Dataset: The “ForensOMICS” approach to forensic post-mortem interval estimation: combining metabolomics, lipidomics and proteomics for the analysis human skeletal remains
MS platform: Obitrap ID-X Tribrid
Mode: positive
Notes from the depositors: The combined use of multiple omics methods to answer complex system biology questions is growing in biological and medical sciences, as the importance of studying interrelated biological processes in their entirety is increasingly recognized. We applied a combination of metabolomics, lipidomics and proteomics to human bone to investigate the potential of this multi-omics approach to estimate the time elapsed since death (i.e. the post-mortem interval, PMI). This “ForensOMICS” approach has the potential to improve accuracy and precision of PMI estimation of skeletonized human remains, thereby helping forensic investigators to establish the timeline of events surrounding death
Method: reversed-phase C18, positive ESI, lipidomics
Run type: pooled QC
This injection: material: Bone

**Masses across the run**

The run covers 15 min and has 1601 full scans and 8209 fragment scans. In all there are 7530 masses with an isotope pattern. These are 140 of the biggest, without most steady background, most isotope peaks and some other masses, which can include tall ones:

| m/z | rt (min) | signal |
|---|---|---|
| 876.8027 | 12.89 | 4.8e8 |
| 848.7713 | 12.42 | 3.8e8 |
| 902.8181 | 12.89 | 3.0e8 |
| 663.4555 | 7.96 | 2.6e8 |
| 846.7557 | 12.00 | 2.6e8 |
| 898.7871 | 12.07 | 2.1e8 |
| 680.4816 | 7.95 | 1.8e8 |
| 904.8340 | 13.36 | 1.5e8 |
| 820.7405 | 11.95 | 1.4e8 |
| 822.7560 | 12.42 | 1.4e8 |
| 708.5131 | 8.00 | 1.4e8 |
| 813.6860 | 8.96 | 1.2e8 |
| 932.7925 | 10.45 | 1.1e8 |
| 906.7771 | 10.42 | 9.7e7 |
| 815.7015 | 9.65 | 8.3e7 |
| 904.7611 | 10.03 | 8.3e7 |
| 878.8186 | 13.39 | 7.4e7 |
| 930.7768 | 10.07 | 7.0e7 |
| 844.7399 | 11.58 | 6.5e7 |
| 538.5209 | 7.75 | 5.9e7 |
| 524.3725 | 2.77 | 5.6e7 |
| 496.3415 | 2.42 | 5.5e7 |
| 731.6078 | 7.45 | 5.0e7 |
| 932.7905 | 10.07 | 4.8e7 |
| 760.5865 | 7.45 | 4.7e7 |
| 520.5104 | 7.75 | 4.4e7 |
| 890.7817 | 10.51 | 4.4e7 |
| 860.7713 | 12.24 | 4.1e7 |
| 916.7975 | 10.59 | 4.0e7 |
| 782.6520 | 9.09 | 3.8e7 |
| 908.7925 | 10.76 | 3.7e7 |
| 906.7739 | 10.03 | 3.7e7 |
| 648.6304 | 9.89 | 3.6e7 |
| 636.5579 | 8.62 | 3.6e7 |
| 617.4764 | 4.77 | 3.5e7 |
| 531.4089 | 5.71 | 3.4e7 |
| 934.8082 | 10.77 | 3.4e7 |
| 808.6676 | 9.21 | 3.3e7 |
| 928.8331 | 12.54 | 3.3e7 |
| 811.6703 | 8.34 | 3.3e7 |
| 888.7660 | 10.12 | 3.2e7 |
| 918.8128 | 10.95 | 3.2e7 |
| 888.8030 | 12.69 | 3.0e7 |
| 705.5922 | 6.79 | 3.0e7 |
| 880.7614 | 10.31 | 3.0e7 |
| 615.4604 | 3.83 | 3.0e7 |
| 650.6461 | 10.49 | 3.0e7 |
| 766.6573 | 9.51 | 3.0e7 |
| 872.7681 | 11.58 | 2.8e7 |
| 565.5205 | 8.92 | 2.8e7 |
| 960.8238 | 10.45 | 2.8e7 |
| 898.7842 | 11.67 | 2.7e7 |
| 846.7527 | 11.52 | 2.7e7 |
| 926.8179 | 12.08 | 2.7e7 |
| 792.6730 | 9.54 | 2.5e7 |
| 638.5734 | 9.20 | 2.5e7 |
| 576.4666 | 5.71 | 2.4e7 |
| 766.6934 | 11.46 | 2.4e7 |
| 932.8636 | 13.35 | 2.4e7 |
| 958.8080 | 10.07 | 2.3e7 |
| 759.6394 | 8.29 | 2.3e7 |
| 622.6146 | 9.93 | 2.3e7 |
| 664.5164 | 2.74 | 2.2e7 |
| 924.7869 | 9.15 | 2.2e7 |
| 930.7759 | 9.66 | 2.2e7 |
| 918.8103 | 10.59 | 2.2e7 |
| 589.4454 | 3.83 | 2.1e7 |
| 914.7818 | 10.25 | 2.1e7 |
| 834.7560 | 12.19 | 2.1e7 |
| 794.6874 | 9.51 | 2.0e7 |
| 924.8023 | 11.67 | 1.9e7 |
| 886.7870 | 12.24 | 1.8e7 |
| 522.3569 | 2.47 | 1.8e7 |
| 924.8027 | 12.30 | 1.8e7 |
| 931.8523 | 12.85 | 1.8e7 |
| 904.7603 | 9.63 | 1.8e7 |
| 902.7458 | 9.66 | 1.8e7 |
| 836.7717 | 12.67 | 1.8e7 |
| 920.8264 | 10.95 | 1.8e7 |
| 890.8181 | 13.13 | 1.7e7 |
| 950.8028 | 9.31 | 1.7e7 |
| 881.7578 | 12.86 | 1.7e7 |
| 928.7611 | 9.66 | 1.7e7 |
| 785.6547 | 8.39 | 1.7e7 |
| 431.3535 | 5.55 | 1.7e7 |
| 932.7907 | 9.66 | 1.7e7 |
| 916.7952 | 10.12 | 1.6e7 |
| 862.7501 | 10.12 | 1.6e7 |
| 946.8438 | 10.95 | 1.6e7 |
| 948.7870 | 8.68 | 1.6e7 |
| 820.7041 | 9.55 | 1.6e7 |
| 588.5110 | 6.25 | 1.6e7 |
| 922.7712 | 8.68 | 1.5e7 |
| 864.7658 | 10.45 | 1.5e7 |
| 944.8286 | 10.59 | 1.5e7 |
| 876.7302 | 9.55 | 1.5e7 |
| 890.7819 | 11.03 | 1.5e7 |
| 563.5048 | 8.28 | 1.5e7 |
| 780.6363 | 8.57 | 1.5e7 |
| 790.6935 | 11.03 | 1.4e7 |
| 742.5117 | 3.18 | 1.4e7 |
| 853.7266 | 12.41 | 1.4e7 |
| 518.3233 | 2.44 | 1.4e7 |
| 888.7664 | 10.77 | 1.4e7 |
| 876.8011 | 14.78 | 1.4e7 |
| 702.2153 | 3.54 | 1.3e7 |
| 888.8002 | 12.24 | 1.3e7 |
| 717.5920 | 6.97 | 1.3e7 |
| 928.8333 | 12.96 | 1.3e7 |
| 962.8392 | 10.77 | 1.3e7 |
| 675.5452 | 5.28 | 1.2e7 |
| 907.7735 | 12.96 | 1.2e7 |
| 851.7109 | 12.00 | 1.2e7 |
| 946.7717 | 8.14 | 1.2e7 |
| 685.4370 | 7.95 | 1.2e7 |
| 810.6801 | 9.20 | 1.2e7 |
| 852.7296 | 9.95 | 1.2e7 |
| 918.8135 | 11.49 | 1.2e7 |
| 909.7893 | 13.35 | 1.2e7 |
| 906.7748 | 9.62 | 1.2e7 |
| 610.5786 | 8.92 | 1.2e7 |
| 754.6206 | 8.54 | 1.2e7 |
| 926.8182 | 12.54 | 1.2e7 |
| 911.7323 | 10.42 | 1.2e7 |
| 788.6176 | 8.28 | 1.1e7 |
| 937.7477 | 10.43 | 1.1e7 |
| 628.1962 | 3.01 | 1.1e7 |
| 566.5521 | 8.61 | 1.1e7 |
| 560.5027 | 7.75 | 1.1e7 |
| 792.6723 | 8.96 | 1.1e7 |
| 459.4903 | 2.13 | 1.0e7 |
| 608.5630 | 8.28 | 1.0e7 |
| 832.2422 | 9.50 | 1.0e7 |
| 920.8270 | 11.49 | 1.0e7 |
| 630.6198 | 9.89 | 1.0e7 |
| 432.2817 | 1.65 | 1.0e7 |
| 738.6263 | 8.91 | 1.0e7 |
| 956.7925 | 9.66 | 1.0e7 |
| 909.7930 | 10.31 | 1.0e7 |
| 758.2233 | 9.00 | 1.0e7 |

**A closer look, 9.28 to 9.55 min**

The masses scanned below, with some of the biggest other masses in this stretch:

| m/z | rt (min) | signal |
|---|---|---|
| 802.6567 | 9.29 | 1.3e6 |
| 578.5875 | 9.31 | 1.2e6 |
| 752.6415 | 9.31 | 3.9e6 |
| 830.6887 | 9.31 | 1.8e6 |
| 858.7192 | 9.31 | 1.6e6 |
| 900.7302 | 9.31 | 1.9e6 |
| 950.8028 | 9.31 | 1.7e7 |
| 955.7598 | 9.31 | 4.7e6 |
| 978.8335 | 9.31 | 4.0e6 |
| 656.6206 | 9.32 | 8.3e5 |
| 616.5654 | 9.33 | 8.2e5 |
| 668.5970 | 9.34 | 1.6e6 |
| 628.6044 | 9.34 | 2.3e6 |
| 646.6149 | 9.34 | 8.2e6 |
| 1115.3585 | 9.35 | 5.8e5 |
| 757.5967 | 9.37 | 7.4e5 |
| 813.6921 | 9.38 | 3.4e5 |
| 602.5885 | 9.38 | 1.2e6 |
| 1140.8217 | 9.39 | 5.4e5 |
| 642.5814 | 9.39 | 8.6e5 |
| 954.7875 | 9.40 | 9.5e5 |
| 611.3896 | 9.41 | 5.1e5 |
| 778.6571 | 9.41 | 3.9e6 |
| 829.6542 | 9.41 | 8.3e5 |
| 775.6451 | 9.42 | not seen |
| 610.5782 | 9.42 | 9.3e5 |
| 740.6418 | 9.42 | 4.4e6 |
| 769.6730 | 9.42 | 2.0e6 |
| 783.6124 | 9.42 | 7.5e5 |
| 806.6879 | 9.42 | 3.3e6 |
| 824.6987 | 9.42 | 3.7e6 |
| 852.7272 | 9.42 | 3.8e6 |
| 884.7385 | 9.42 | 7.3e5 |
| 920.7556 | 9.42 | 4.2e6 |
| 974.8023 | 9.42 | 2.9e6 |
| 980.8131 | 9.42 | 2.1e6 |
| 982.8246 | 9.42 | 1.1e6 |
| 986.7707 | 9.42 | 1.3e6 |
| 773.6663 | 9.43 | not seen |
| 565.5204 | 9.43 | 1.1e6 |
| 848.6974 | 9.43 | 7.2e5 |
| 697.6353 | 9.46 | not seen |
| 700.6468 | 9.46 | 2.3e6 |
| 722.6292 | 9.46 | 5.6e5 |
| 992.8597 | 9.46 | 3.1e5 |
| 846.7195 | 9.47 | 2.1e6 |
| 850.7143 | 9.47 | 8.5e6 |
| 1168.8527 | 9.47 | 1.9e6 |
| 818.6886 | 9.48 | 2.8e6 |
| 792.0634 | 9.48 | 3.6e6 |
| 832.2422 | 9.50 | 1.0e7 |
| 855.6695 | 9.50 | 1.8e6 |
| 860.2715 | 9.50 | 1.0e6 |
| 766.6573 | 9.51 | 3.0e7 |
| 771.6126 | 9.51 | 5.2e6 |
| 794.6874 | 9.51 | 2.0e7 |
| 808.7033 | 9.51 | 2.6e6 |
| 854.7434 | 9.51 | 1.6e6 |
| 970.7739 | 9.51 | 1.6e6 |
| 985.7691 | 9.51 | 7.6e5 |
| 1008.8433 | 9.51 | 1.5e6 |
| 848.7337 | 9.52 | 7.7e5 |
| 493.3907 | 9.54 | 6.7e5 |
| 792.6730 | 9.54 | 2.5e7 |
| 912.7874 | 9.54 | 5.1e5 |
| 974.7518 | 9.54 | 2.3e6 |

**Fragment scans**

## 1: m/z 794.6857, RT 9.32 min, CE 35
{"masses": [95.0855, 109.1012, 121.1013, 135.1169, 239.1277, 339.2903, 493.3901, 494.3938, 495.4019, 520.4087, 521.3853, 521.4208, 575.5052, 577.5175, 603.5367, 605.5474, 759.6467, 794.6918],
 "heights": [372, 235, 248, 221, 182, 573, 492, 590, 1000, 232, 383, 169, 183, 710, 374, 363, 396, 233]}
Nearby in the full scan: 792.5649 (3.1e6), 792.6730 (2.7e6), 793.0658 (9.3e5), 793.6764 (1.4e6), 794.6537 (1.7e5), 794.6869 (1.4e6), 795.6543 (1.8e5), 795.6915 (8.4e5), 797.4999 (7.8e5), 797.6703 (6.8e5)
Best ion formula, uncertain: C48H92NO7+. This scan alone may not settle the call.
Assigned peaks:
  95.0855 = C7H11+
  109.1012 = C8H13+
  121.1013 = C9H13+
  135.1169 = C10H15+
  239.1277 = C13H19O4+
  339.2903 = C21H39O3+
  493.3901 = C30H53O5+
  521.4208 = C32H57O5+
  575.5052 = C37H67O4+
  577.5175 = C37H69O4+
  603.5367 = C39H71O4+
  759.6467 = C48H87O6+ (H2O + NH3 lost)
  794.6918 = C48H92NO7+ (precursor)

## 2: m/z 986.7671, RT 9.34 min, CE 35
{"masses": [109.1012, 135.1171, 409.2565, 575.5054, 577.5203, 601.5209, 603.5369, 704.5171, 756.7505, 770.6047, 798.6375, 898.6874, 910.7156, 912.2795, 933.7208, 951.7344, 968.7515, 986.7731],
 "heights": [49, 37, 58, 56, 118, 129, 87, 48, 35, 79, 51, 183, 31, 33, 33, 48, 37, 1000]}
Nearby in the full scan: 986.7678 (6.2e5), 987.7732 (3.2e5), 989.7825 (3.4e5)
By mass alone: 135.1171 C10H15+, 109.1012 C8H13+.

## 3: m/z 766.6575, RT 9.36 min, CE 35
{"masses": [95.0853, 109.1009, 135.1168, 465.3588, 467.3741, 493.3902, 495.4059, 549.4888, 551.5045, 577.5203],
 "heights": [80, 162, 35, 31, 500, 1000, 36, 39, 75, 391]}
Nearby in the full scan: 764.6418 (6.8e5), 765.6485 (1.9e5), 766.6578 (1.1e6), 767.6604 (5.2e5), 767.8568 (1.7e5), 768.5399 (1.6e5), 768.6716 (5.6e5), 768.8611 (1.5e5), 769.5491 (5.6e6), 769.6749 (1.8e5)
Best ion formula, uncertain: C46H88NO7+.
Assigned peaks:
  95.0853 = C7H11+
  109.1009 = C8H13+
  467.3741 = C28H51O5+
  493.3902 = C30H53O5+
  551.5045 = C35H67O4+
  577.5203 = C37H69O4+

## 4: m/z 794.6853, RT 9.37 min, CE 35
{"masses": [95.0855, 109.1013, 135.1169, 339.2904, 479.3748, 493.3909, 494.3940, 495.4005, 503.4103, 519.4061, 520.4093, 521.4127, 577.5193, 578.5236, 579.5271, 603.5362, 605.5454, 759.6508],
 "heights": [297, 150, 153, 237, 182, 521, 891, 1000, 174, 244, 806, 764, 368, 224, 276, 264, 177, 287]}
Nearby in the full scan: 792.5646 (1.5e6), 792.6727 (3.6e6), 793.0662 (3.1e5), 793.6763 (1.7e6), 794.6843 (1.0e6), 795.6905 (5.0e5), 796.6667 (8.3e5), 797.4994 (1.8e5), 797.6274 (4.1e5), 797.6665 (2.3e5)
Best ion formula, uncertain: C48H92NO7+.

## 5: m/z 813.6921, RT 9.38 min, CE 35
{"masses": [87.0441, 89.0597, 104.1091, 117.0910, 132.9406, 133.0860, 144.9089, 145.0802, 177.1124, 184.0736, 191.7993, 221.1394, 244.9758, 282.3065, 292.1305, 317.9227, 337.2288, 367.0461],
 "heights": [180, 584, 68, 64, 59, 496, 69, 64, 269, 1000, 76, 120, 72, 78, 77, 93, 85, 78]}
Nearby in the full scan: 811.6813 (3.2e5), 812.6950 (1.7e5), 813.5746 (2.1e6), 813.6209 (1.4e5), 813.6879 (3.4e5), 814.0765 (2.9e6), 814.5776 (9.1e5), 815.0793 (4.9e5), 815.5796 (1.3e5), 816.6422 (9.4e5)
By mass alone: 117.0910 C6H13O2+, 89.0597 C4H9O2+, 87.0441 C4H7O2+. Possible markers: 89.0597 (polyethylene glycol unit). The spectrum may be mixed.

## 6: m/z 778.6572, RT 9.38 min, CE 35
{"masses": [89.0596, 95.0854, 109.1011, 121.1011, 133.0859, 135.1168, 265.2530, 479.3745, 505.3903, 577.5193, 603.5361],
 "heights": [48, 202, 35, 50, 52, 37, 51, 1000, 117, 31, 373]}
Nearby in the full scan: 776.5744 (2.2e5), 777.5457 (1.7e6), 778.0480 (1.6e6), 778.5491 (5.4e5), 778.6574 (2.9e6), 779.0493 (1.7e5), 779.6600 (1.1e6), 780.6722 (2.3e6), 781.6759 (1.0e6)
Best ion formula, uncertain: C47H88NO7+.
Assigned peaks:
  95.0854 = C7H11+
  121.1011 = C9H13+
  265.2530 = C18H33O+
  479.3745 = C29H51O5+
  505.3903 = C31H53O5+
  603.5361 = C39H71O4+

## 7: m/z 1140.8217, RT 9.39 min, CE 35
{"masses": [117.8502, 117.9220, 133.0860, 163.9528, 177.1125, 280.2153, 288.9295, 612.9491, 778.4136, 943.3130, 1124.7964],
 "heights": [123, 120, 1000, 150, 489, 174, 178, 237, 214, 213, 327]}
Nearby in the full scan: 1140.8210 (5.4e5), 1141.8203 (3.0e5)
[M+NH4]+ of C56H114O21; a weak lead is Polyethylene glycol cetyl ether, CCCCCCCCCCCCCCCCOCCOCCOCCOCCOCCOCCOCCOCCOCCOCCOCCOCCOCCOCCOCCOCCOCCOCCOCCOCCO or something close to it.

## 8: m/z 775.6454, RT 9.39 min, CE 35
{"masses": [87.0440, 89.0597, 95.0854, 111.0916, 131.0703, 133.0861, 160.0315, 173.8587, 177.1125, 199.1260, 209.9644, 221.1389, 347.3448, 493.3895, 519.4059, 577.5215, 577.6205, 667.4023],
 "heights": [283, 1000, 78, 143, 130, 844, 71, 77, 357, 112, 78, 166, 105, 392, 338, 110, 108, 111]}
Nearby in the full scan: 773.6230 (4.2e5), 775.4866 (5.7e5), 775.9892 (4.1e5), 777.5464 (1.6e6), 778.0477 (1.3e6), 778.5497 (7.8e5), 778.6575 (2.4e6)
Best ion formula, uncertain: C48H87O7+.
Assigned peaks:
  87.0440 = C4H7O2+
  95.0854 = C7H11+
  131.0703 = C6H11O3+
  493.3895 = C30H53O5+
  519.4059 = C32H55O5+
  577.5215 = C37H69O4+

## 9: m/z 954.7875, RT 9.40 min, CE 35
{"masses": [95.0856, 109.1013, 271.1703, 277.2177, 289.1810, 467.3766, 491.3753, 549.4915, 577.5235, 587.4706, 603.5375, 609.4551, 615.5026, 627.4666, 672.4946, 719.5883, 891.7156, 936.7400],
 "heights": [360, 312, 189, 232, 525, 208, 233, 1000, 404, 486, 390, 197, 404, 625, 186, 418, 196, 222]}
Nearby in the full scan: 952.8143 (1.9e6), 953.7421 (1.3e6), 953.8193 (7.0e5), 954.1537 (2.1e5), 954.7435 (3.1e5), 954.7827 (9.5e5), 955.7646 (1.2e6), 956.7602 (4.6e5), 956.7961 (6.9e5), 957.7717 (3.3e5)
By mass alone: 109.1013 C8H13+, 95.0856 C7H11+.

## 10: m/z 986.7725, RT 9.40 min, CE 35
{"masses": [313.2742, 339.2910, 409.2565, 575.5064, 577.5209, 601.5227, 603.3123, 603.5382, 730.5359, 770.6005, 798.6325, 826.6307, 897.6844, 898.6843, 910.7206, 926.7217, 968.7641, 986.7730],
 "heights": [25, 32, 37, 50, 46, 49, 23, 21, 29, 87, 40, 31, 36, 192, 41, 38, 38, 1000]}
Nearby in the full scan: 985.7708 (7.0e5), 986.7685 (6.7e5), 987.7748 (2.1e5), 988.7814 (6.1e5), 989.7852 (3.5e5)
No annotation.

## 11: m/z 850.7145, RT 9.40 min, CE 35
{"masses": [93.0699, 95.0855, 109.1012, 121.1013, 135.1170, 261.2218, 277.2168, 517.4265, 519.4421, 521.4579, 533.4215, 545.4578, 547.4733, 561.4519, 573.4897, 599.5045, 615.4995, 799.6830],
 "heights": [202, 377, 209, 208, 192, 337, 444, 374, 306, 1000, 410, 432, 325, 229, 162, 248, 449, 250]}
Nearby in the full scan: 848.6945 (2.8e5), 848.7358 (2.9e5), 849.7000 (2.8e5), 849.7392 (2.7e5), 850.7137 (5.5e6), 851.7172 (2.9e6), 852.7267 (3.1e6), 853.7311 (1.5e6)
Best ion formula, uncertain: C51H96NO8+.
Assigned peaks:
  93.0699 = C7H9+
  95.0855 = C7H11+
  109.1012 = C8H13+
  121.1013 = C9H13+
  135.1170 = C10H15+
  261.2218 = C18H29O+
  277.2168 = C18H29O2+
  517.4265 = C33H57O4+
  519.4421 = C33H59O4+
  521.4579 = C33H61O4+
  533.4215 = C33H57O5+
  545.4578 = C35H61O4+
  547.4733 = C35H63O4+
  561.4519 = C35H61O5+
  573.4897 = C37H65O4+

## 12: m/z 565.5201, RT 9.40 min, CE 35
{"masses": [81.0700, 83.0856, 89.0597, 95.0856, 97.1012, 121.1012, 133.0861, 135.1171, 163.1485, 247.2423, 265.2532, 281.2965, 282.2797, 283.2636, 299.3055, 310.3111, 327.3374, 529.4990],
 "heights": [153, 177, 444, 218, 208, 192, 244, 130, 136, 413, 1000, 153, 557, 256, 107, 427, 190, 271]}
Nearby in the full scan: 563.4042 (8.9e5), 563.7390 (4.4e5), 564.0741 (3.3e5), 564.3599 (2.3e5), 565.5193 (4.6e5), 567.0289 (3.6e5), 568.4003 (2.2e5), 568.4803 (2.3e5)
Best ion formula, uncertain: C36H69O4+.
Assigned peaks:
  81.0700 = C6H9+
  83.0856 = C6H11+
  95.0856 = C7H11+
  97.1012 = C7H13+
  121.1012 = C9H13+
  135.1171 = C10H15+
  163.1485 = C12H19+
  247.2423 = C18H31+
  265.2532 = C18H33O+
  283.2636 = C18H35O2+
  529.4990 = C36H65O2+ (2 H2O lost)

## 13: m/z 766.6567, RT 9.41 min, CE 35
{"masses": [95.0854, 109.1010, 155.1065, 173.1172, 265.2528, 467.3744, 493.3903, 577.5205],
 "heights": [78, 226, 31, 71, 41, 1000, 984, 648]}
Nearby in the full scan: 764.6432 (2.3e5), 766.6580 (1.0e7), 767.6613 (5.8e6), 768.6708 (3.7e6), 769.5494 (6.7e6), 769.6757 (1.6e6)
Best ion formula, uncertain: C46H88NO7+.
Assigned peaks:
  95.0854 = C7H11+
  109.1010 = C8H13+
  173.1172 = C9H17O3+
  265.2528 = C18H33O+
  467.3744 = C28H51O5+
  493.3903 = C30H53O5+
  577.5205 = C37H69O4+

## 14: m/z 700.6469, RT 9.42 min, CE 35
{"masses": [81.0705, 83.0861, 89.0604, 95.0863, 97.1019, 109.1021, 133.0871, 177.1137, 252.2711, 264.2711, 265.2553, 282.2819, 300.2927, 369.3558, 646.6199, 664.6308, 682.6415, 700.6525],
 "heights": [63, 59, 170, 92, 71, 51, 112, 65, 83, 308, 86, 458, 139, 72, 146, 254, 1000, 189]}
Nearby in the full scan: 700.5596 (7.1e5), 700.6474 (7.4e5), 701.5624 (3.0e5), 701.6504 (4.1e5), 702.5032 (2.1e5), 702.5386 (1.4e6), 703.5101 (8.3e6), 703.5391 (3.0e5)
Best ion formula, uncertain: C42H86NO6+. This ion alone may not settle the call.

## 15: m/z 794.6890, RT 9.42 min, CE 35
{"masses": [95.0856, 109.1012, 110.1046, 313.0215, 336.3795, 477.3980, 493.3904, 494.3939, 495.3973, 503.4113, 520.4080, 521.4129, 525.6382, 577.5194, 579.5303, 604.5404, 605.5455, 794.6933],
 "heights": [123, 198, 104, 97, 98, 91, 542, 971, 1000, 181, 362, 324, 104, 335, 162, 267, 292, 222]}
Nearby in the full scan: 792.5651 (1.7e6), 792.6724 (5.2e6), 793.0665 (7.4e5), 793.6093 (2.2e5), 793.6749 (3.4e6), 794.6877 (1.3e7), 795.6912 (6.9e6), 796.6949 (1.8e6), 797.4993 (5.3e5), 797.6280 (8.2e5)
Best ion formula, uncertain: C48H92NO7+.

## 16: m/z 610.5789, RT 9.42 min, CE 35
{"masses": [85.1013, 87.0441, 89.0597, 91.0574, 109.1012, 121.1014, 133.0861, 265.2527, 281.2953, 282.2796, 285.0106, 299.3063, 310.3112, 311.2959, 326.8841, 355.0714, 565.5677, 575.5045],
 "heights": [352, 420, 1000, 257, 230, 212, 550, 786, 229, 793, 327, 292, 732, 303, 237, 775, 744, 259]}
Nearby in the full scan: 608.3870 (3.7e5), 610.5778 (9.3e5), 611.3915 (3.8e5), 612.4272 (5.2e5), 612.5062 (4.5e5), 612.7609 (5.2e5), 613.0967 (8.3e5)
Tentatively the lipid Cer 38:0;O4 (C38H77NO5, [M+H-H2O]+).
Assigned peaks:
  85.1013 = C6H13+
  87.0441 = C4H7O2+
  109.1012 = C8H13+
  121.1014 = C9H13+
  265.2527 = C18H33O+
  282.2796 = C18H36NO+
  310.3112 = C20H40NO+
  311.2959 = C20H39O2+

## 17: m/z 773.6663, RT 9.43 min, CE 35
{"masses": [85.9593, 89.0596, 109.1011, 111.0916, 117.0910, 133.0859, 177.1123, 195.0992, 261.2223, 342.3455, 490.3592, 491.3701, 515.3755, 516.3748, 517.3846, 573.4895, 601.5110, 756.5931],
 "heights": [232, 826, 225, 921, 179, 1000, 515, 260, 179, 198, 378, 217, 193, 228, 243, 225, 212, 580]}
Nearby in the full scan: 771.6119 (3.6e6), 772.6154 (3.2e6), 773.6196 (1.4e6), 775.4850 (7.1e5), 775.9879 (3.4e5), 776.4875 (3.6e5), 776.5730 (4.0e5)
Best ion formula, uncertain: C49H89O6+. This scan alone may not settle the call.

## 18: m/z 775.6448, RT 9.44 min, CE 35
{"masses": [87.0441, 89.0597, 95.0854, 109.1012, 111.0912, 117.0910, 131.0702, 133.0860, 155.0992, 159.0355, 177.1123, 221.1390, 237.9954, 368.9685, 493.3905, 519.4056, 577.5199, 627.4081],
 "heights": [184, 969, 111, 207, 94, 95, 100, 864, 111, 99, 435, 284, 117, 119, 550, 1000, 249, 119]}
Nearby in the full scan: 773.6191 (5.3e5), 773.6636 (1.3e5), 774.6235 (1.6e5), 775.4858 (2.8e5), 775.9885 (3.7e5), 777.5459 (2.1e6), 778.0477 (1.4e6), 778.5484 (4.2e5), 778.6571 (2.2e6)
Best ion formula, uncertain: C48H87O7+.
Assigned peaks:
  87.0441 = C4H7O2+
  95.0854 = C7H11+
  109.1012 = C8H13+
  117.0910 = C6H13O2+
  131.0702 = C6H11O3+
  493.3905 = C30H53O5+
  519.4056 = C32H55O5+
  577.5199 = C37H69O4+

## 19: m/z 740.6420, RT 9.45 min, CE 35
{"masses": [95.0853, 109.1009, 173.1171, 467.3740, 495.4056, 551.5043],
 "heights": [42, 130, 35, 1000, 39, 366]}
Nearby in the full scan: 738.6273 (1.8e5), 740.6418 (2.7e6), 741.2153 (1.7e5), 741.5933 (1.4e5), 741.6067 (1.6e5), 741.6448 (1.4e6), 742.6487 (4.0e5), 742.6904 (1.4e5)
Best ion formula, uncertain: C44H86NO7+.
Assigned peaks:
  95.0853 = C7H11+
  109.1009 = C8H13+
  467.3740 = C28H51O5+
  551.5043 = C35H67O4+

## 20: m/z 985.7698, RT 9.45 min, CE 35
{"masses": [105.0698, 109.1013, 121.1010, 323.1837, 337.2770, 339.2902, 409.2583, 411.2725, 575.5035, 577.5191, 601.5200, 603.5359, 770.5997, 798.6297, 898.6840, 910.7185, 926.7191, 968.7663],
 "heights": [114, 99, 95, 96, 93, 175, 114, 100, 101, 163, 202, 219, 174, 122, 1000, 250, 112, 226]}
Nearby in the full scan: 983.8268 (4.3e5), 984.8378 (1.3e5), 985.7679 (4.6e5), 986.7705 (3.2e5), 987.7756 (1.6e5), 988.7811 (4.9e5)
By mass alone: 121.1010 C9H13+, 109.1013 C8H13+, 105.0698 C8H9+.

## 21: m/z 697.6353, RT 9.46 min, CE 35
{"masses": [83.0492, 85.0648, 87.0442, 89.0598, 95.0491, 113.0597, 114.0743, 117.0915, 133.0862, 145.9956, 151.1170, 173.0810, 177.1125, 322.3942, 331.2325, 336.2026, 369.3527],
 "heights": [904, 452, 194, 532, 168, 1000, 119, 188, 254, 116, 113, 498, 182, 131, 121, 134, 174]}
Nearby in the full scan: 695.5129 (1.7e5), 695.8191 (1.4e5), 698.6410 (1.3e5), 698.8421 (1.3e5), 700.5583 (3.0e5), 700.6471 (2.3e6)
By mass alone: 117.0915 C6H13O2+, 113.0597 C6H9O2+, 95.0491 C6H7O+, 89.0598 C4H9O2+, 87.0442 C4H7O2+, 85.0648 C5H9O+, 83.0492 C5H7O+. Possible markers: 89.0598 (polyethylene glycol unit).

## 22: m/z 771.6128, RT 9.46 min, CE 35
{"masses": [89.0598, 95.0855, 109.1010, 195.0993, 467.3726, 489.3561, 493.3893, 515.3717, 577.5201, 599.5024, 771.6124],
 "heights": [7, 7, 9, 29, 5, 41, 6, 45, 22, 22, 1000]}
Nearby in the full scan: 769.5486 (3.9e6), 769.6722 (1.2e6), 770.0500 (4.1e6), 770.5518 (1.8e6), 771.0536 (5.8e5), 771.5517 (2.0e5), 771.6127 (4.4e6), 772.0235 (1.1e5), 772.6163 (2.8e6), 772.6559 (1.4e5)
Best ion formula, uncertain: C46H84NaO7+.
Assigned peaks:
  95.0855 = C7H11+
  109.1010 = C8H13+
  195.0993 = C9H16NaO3+
  493.3893 = C30H53O5+
  515.3717 = C30H52NaO5+
  577.5201 = C37H69O4+
  771.6124 = C46H84NaO7+ (precursor)

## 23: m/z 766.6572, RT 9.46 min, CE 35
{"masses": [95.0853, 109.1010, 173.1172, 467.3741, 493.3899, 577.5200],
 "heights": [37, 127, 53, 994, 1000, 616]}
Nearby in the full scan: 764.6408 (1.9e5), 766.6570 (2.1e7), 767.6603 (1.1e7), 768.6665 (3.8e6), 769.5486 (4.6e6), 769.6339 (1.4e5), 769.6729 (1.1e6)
Best ion formula, uncertain: C46H88NO7+.
Assigned peaks:
  109.1010 = C8H13+
  173.1172 = C9H17O3+
  467.3741 = C28H51O5+
  493.3899 = C30H53O5+
  577.5200 = C37H69O4+

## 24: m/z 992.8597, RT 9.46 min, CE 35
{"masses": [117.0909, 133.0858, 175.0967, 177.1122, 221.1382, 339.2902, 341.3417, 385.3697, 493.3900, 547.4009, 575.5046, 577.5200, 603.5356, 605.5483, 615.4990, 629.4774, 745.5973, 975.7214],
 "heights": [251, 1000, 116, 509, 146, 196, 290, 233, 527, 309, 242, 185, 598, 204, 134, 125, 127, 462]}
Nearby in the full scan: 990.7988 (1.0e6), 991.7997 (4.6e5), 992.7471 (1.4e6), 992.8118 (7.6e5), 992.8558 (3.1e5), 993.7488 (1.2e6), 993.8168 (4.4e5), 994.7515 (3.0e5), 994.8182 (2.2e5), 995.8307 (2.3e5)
By mass alone: 117.0909 C6H13O2+. The spectrum may be mixed.

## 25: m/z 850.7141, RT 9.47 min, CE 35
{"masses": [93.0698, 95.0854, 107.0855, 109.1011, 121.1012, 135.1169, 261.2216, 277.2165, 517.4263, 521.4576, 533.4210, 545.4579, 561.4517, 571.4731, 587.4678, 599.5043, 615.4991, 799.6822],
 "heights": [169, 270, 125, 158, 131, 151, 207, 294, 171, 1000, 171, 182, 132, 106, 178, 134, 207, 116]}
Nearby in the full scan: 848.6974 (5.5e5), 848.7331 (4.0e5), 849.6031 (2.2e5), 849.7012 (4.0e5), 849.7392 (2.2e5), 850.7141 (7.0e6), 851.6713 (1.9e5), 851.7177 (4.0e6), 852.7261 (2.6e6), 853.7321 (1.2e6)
Best ion formula, uncertain: C51H96NO8+.
Assigned peaks:
  93.0698 = C7H9+
  95.0854 = C7H11+
  107.0855 = C8H11+
  109.1011 = C8H13+
  121.1012 = C9H13+
  135.1169 = C10H15+
  261.2216 = C18H29O+
  277.2165 = C18H29O2+
  517.4263 = C33H57O4+
  521.4576 = C33H61O4+
  533.4210 = C33H57O5+
  545.4579 = C35H61O4+
  561.4517 = C35H61O5+

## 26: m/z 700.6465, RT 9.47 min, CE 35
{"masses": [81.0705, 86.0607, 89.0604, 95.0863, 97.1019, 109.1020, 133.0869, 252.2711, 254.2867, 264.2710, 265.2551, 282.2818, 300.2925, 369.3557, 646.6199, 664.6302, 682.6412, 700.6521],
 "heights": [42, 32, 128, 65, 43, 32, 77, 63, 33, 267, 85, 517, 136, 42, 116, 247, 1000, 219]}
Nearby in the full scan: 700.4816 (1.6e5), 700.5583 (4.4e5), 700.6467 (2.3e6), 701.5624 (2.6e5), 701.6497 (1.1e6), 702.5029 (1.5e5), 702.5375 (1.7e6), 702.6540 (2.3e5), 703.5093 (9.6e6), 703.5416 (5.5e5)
By mass alone: 95.0863 C7H11+, 89.0604 C4H9O2+.

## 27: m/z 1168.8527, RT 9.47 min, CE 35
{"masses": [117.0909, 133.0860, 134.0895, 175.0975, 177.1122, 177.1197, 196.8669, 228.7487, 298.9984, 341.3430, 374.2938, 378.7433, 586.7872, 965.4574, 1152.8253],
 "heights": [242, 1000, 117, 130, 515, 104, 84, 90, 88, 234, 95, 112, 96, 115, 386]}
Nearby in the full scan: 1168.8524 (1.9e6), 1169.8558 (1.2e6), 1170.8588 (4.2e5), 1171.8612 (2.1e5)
[M+NH4]+ of C58H118O21; a weak lead is CCCCCCCCCCCCCCCCCCOCCOCCOCCOCCOCCOCCOCCOCCOCCOCCOCCOCCOCCOCCOCCOCCOCCOCCOCCOCCO or something close to it.
Possible structures for C58H118O21 [M+NH4]+ (probability):
  CCCCCCCCCCCCCCCCCCOCCOCCOCCOCCOCCOCCOCCOCCOCCOCCOCCOCCOCCOCCOCCOCCOCCOCCOCCOCCO, p=0.33
  other, p=0.67
Assigned peaks:
  117.0909 = C6H13O2+
  175.0975 = C8H15O4+
  341.3430 = C22H45O2+

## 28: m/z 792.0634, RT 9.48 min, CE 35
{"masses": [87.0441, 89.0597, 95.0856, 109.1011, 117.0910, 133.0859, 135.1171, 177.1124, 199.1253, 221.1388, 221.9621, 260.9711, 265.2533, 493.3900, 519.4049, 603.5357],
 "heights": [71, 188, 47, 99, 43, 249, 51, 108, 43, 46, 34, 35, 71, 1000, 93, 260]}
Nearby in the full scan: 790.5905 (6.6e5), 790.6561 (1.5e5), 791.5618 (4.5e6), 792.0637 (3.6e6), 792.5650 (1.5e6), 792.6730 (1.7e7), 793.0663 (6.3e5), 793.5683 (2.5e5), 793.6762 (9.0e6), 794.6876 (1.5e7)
By mass alone: 135.1171 C10H15+, 109.1011 C8H13+, 89.0597 C4H9O2+, 87.0441 C4H7O2+. Possible markers: 89.0597 (polyethylene glycol unit). The spectrum may be mixed.

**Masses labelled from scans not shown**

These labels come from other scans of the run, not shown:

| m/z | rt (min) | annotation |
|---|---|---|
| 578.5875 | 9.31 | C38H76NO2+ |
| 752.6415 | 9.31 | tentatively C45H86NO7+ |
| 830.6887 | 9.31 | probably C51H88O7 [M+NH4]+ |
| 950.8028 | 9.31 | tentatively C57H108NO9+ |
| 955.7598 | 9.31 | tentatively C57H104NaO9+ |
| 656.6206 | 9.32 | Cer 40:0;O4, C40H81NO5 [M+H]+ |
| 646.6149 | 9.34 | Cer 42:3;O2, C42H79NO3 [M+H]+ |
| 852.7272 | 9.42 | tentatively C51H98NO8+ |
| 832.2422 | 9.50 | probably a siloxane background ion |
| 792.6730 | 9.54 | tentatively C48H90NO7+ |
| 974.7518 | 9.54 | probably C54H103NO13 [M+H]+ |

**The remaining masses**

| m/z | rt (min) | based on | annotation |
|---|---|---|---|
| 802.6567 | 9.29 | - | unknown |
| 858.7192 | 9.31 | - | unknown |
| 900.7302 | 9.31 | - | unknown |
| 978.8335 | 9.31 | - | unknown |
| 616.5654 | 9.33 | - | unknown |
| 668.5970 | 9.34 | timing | probably [M+Na]+ of the molecule that gives 646.6149 (Cer 42:3;O2) |
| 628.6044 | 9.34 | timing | probably [M+H-H2O]+ of the molecule that gives 646.6149 (Cer 42:3;O2) |
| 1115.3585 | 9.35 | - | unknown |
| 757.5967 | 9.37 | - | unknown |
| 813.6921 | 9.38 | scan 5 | unknown |
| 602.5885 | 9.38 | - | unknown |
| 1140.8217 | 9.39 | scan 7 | tentatively Polyethylene glycol cetyl ether or an isomer, C56H114O21 [M+NH4]+, usually a lab contaminant |
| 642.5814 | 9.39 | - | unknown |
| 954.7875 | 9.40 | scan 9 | unknown |
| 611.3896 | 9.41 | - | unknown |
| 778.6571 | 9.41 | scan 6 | tentatively C47H88NO7+ |
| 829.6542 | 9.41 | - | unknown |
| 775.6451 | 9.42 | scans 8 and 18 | tentatively C48H87O7+ (not in the survey scan, so doubtful) |
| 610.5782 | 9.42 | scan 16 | tentatively Cer 38:0;O4, C38H77NO5 [M+H-H2O]+ |
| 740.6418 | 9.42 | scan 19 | tentatively C44H86NO7+ |
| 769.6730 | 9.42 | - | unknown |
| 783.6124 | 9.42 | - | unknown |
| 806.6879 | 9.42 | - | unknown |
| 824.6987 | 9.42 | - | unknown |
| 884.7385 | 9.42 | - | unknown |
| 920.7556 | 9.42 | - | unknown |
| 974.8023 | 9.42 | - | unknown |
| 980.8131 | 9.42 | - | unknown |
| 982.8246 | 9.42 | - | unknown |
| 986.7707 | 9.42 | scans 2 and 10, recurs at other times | unknown (perhaps background, or a peak's tail) |
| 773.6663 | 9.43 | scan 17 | tentatively C49H89O6+ (not in the survey scan, so doubtful) |
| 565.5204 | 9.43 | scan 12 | tentatively C36H69O4+ |
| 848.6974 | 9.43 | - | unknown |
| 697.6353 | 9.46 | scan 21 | unknown |
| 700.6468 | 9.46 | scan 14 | tentatively C42H86NO6+ |
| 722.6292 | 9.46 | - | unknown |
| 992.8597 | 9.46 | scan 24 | unknown |
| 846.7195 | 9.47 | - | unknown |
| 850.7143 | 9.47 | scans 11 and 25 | tentatively C51H96NO8+ |
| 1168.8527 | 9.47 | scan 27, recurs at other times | tentatively CCCCCCCCCCCCCCCCCCOCCOCCOCCOCCOCCOCCOCCOCCOCCOCCOCCOCCOCCOCCOCCOCCOCCOCCOCCOCCO or an isomer, C58H118O21 [M+NH4]+, usually a lab contaminant (perhaps background, or a peak's tail) |
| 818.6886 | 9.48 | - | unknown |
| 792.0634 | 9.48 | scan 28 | unknown |
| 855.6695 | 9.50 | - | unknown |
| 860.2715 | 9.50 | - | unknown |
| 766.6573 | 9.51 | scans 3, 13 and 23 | tentatively C46H88NO7+ |
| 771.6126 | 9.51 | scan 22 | tentatively C46H84NaO7+ |
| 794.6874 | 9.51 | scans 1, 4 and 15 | tentatively C48H92NO7+ |
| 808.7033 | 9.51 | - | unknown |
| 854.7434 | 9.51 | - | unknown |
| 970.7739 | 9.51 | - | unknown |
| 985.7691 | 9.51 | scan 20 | unknown |
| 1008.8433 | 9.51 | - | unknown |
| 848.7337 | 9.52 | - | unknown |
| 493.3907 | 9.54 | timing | probably an in-source fragment of the molecule that gives 766.6573 (tentatively C46H88NO7+) |
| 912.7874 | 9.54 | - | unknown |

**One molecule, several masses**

- At 9.34 min, 3 masses probably come from one molecule, Cer 42:3;O2 (C42H79NO3): 646.6149 [M+H]+, 668.5970 [M+Na]+ and 628.6044 [M+H-H2O]+.